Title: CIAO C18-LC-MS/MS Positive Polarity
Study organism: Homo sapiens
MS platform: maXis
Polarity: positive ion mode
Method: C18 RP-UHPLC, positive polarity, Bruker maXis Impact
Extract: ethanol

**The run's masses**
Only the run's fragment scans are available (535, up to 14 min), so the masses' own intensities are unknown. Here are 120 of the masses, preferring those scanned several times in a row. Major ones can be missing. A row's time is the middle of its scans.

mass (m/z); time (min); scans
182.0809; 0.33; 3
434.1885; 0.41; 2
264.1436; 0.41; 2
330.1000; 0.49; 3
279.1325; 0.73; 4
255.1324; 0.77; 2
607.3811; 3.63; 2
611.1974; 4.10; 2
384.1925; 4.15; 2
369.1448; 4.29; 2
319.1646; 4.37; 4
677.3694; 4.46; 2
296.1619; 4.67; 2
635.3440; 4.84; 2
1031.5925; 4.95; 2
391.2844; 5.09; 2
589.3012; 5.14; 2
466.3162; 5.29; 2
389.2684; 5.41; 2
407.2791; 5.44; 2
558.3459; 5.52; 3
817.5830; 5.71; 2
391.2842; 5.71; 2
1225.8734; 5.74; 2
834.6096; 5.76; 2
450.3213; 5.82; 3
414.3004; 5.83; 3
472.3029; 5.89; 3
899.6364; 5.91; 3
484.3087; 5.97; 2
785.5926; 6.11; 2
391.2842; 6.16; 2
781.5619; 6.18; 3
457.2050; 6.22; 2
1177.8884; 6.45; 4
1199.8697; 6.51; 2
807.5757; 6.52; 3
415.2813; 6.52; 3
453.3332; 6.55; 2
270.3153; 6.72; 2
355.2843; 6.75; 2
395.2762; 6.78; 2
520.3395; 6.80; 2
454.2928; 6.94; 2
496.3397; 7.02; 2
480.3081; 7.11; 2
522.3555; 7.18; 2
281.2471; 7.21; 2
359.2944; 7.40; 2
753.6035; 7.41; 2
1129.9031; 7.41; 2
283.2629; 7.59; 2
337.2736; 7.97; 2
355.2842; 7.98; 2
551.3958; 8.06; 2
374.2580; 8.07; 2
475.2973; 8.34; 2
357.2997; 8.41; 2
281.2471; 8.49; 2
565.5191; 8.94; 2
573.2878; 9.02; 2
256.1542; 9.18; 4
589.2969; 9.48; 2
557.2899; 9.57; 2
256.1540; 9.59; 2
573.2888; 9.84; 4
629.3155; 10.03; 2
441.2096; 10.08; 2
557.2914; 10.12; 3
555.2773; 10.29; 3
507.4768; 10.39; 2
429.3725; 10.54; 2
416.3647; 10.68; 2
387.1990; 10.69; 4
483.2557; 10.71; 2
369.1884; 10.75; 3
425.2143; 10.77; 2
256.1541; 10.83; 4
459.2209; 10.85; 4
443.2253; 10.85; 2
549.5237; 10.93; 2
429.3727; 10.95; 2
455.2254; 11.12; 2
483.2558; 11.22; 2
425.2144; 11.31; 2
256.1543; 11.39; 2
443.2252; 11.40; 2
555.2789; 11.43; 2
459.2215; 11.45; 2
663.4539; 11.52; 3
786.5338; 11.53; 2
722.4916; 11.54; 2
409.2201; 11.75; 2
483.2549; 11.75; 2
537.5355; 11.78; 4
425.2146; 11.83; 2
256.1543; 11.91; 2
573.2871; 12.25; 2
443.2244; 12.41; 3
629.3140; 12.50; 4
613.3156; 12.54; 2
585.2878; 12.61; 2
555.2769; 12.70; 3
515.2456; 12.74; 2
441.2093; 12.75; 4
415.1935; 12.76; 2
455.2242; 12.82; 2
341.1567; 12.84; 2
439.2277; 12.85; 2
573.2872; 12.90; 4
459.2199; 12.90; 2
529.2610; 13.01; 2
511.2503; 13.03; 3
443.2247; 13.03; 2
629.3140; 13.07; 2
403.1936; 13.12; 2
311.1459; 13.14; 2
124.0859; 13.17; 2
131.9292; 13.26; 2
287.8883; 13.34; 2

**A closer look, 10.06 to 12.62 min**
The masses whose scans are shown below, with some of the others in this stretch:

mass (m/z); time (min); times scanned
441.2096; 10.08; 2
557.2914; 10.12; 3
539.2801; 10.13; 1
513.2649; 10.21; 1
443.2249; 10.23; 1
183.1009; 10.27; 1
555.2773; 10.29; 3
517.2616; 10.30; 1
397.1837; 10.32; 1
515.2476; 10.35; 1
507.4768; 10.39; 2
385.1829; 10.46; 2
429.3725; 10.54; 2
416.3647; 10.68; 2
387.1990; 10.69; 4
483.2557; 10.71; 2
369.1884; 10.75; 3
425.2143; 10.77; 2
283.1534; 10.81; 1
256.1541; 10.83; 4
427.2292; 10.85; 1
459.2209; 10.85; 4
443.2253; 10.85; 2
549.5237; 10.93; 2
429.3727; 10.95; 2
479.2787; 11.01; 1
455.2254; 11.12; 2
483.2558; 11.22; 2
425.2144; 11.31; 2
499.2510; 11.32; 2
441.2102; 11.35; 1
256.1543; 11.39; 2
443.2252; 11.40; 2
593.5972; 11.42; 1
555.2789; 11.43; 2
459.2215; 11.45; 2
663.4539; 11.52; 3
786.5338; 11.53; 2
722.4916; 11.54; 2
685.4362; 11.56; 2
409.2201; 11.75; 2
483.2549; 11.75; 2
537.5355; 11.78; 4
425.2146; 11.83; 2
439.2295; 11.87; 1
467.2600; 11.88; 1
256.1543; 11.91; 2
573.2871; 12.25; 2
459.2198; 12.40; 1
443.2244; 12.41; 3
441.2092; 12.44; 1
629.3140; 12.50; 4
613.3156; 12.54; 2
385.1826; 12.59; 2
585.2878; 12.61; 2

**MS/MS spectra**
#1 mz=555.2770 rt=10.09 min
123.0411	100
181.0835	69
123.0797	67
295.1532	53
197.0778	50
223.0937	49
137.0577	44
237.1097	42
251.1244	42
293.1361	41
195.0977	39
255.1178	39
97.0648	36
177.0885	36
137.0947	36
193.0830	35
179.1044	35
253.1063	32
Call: By mass alone: 97.0648 C6H9O+.

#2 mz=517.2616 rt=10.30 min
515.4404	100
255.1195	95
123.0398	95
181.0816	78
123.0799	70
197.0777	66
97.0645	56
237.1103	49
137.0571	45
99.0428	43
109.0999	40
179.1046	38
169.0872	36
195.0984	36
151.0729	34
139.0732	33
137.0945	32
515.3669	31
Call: By mass alone: 97.0645 C6H9O+.

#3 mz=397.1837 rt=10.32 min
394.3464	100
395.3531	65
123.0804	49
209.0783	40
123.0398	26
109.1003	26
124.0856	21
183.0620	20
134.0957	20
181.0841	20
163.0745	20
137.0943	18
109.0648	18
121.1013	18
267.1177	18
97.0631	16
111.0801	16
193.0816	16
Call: By mass alone: 134.0957 C9H12N+, 111.0801 C7H11O+, 109.1003 C8H13+, 109.0648 C7H9O+.

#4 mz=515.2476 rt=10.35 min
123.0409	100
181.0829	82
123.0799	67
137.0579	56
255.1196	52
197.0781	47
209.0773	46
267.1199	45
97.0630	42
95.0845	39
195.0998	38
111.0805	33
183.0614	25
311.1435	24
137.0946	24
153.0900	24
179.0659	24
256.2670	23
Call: Best ion formula, uncertain: C21H35N6O9+. This spectrum alone may not be enough to confirm it. Confidence 0.62.
Annotated peaks: m/z 95.0845 C7H11+; m/z 111.0805 C7H11O+; m/z 137.0946 C9H13O+; m/z 153.0900 C9H13O2+; m/z 267.1199 C12H17N3O4+•; m/z 311.1435 C11H23N2O8+

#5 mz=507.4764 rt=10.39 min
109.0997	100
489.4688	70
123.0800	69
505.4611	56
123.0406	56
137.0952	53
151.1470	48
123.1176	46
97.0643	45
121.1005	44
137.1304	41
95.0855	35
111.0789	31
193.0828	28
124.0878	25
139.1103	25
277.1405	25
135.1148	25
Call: By mass alone: 151.1470 C11H19+, 137.0952 C9H13O+, 97.0643 C6H9O+, 95.0855 C7H11+.

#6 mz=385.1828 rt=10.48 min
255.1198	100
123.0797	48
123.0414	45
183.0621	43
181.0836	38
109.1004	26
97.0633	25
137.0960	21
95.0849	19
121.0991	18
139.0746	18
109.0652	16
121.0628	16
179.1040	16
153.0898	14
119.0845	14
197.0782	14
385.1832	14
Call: Best ion formula, uncertain: C17H30NaO8+. Another ion of the same compound would help confirm this. Confidence 0.66.
Annotated peaks: m/z 95.0849 C7H11+; m/z 109.0652 C7H9O+; m/z 109.1004 C8H13+; m/z 119.0845 C9H11+; m/z 121.0628 C6H10NaO+; m/z 137.0960 C9H13O+; m/z 139.0746 C8H11O2+; m/z 153.0898 C9H13O2+; m/z 179.1040 C9H16NaO2+; m/z 183.0621 C7H12NaO4+; m/z 385.1832 C17H30NaO8+ (precursor)

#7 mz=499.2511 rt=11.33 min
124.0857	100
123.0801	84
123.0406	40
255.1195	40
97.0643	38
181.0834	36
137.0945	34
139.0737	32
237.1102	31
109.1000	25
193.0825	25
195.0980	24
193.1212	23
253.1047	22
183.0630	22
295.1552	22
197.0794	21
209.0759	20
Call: Best ion formula, uncertain: C23H40NaO10+. Confidence 0.56.
Annotated peaks: m/z 97.0643 C6H9O+; m/z 109.1000 C8H13+; m/z 137.0945 C9H13O+; m/z 139.0737 C8H11O2+; m/z 193.0825 C9H14NaO3+; m/z 193.1212 C12H17O2+; m/z 237.1102 C13H17O4+

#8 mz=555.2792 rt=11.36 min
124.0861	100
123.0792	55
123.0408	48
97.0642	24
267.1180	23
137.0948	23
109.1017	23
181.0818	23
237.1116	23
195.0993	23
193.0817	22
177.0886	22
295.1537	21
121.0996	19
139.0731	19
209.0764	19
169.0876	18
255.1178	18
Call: By mass alone: 124.0861 C6H10N3+, 97.0642 C6H9O+.

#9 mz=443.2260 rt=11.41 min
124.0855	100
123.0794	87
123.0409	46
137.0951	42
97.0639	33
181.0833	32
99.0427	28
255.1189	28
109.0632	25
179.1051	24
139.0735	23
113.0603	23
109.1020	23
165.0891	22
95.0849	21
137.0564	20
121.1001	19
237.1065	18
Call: By mass alone: 137.0951 C9H13O+, 97.0639 C6H9O+, 95.0849 C7H11+.

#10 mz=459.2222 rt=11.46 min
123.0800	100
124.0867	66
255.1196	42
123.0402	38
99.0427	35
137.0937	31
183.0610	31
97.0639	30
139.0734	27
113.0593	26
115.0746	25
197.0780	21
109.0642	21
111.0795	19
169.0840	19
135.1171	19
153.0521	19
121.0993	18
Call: Losses from the precursor: C12H20O10 to 135.1171. By mass alone: 124.0867 C6H10N3+, 115.0746 C6H11O2+, 113.0593 C6H9O2+, 111.0795 C7H11O+, 109.0642 C7H9O+, 97.0639 C6H9O+.

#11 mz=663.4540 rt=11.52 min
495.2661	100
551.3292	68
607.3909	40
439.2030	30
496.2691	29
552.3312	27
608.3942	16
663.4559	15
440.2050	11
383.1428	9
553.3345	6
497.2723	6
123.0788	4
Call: The ion is C42H64O4P+.

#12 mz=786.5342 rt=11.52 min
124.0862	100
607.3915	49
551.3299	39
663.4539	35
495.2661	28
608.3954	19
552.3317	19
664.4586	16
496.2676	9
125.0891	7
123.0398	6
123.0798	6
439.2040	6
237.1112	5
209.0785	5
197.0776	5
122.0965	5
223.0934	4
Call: By mass alone: 124.0862 C6H10N3+.

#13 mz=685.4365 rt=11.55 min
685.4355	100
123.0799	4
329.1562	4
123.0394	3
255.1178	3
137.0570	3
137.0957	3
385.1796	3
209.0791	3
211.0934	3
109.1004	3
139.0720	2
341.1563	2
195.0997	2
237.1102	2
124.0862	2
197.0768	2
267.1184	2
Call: By mass alone: 137.0957 C9H13O+, 109.1004 C8H13+.

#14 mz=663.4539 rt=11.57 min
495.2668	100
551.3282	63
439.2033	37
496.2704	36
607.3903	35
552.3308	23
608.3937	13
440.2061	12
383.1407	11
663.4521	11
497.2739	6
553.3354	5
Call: The ion is C42H64O4P+.

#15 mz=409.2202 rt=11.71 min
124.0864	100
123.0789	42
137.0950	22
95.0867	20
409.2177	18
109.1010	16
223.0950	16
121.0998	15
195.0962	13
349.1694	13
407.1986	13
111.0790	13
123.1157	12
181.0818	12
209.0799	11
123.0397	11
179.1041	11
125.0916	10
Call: By mass alone: 137.0950 C9H13O+, 124.0864 C6H10N3+, 109.1010 C8H13+.

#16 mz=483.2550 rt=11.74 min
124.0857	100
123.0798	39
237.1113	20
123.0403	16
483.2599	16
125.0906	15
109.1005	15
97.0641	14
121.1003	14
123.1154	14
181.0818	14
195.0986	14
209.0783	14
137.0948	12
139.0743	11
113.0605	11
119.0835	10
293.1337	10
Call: By mass alone: 109.1005 C8H13+, 97.0641 C6H9O+.

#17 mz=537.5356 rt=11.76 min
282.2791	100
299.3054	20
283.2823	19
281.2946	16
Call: The ion is C34H69N2O2+.

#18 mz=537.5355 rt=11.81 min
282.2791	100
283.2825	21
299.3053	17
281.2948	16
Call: The ion is C34H69N2O2+.

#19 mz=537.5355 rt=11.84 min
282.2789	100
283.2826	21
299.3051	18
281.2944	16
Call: The ion is C34H69N2O2+.

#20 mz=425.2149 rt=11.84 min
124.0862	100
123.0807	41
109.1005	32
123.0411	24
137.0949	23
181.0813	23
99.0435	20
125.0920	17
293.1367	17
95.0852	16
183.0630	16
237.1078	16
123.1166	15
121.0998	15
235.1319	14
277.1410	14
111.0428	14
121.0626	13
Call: Ion C20H34NaO8+, likely [M+Na]+ of C20H34O8; structure open. This scan alone may not settle the call. Confidence 0.81.
Annotated peaks: m/z 95.0852 C7H11+; m/z 99.0435 C5H7O2+; m/z 109.1005 C8H13+; m/z 111.0428 C6H7O2+; m/z 121.0626 C6H10NaO+; m/z 123.1166 C9H15+; m/z 137.0949 C9H13O+; m/z 235.1319 C14H19O3+; m/z 237.1078 C11H18NaO4+

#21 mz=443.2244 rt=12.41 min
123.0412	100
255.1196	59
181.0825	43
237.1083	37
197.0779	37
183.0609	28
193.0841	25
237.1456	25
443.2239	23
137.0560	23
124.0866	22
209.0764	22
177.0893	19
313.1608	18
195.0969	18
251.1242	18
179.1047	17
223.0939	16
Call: Best ion formula, uncertain: C20H36NaO9+. This scan alone may not settle the call. Confidence 0.69.
Annotated peaks: m/z 177.0893 C11H13O2+; m/z 193.0841 C11H13O3+; m/z 223.0939 C10H16NaO4+; m/z 237.1083 C11H18NaO4+; m/z 237.1456 C12H22NaO3+; m/z 251.1242 C12H20NaO4+; m/z 313.1608 C14H26NaO6+; m/z 443.2239 C20H36NaO9+ (precursor)

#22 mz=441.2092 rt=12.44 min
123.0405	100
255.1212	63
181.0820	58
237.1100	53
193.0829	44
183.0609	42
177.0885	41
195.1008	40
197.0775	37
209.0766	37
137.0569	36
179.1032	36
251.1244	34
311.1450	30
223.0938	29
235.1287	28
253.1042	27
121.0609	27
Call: Ion C20H34NaO9+, likely [M+Na]+ of C20H34O9; structure open. This scan alone may not settle the call. Confidence 0.75.
Annotated peaks: m/z 121.0609 C6H10NaO+; m/z 177.0885 C9H14NaO2+; m/z 179.1032 C9H16NaO2+; m/z 193.0829 C9H14NaO3+; m/z 223.0938 C10H16NaO4+; m/z 235.1287 C12H20NaO3+; m/z 251.1244 C12H20NaO4+; m/z 253.1042 C11H18NaO5+; m/z 311.1450 C14H24NaO6+

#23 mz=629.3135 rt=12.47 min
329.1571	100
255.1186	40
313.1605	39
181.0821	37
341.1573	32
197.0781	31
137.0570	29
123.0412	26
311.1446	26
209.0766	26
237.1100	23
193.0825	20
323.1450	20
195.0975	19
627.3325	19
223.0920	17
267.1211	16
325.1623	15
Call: Unassigned.

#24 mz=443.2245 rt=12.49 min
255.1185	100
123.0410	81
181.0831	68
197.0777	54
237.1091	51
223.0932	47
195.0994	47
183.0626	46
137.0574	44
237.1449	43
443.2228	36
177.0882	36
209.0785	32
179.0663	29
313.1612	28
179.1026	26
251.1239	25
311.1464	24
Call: Best ion formula, uncertain: C20H36NaO9+. Another ion of the same compound would help confirm this. Confidence 0.73.
Annotated peaks: m/z 177.0882 C9H14NaO2+; m/z 179.0663 C8H12NaO3+; m/z 179.1026 C9H16NaO2+; m/z 183.0626 C7H12NaO4+; m/z 223.0932 C10H16NaO4+; m/z 237.1091 C11H18NaO4+; m/z 237.1449 C12H22NaO3+; m/z 251.1239 C12H20NaO4+; m/z 313.1612 C14H26NaO6+; m/z 443.2228 C20H36NaO9+ (precursor)

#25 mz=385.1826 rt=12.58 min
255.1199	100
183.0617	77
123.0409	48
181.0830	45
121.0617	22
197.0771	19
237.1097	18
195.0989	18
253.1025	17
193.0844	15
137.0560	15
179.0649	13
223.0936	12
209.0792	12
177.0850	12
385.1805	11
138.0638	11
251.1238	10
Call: Best ion formula, uncertain: C17H30NaO8+. Confidence 0.60.
Annotated peaks: m/z 121.0617 C6H10NaO+; m/z 183.0617 C7H12NaO4+; m/z 193.0844 C11H13O3+; m/z 223.0936 C10H16NaO4+; m/z 237.1097 C11H18NaO4+; m/z 251.1238 C12H20NaO4+; m/z 385.1805 C17H30NaO8+ (precursor)

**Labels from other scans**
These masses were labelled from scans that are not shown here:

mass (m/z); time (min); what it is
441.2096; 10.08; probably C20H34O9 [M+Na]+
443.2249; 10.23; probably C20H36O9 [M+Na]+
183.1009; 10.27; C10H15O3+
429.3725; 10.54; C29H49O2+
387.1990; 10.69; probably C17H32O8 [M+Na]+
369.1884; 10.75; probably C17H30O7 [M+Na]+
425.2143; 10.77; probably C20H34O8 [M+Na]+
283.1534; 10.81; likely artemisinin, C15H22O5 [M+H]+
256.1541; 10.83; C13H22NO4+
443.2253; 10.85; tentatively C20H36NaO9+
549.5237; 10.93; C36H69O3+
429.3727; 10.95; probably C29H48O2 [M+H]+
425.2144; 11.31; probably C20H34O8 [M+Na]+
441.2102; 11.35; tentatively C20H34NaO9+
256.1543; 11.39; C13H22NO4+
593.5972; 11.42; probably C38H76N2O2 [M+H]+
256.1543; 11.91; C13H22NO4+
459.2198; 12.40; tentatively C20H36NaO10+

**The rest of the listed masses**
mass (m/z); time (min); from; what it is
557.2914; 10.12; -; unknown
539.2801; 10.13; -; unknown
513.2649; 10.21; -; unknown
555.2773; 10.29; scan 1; unknown
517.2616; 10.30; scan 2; unknown
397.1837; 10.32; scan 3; unknown
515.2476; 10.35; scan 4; tentatively C21H35N6O9+
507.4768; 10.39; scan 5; unknown
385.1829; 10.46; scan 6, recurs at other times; tentatively C17H30NaO8+ (perhaps background, or a peak's tail)
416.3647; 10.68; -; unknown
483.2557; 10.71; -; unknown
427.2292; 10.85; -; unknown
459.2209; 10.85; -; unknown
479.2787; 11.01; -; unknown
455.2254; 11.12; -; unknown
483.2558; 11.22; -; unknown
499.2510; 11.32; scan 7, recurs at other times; tentatively C23H40NaO10+ (perhaps background, or a peak's tail)
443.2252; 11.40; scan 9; unknown
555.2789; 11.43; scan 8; unknown
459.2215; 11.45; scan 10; unknown
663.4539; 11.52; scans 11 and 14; probably C42H64O4P+
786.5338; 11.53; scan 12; unknown
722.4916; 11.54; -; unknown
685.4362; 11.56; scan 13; unknown
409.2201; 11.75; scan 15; unknown
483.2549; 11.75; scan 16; unknown
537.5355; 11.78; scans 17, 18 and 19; probably C34H69N2O2+
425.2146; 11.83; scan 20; probably C20H34O8 [M+Na]+
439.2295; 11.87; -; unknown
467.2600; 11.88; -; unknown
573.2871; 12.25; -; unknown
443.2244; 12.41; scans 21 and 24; tentatively C20H36NaO9+
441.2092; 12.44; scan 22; probably C20H34O9 [M+Na]+
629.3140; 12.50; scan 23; unknown
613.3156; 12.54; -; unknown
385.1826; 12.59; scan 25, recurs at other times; tentatively C17H30NaO8+ (perhaps background, or a peak's tail)
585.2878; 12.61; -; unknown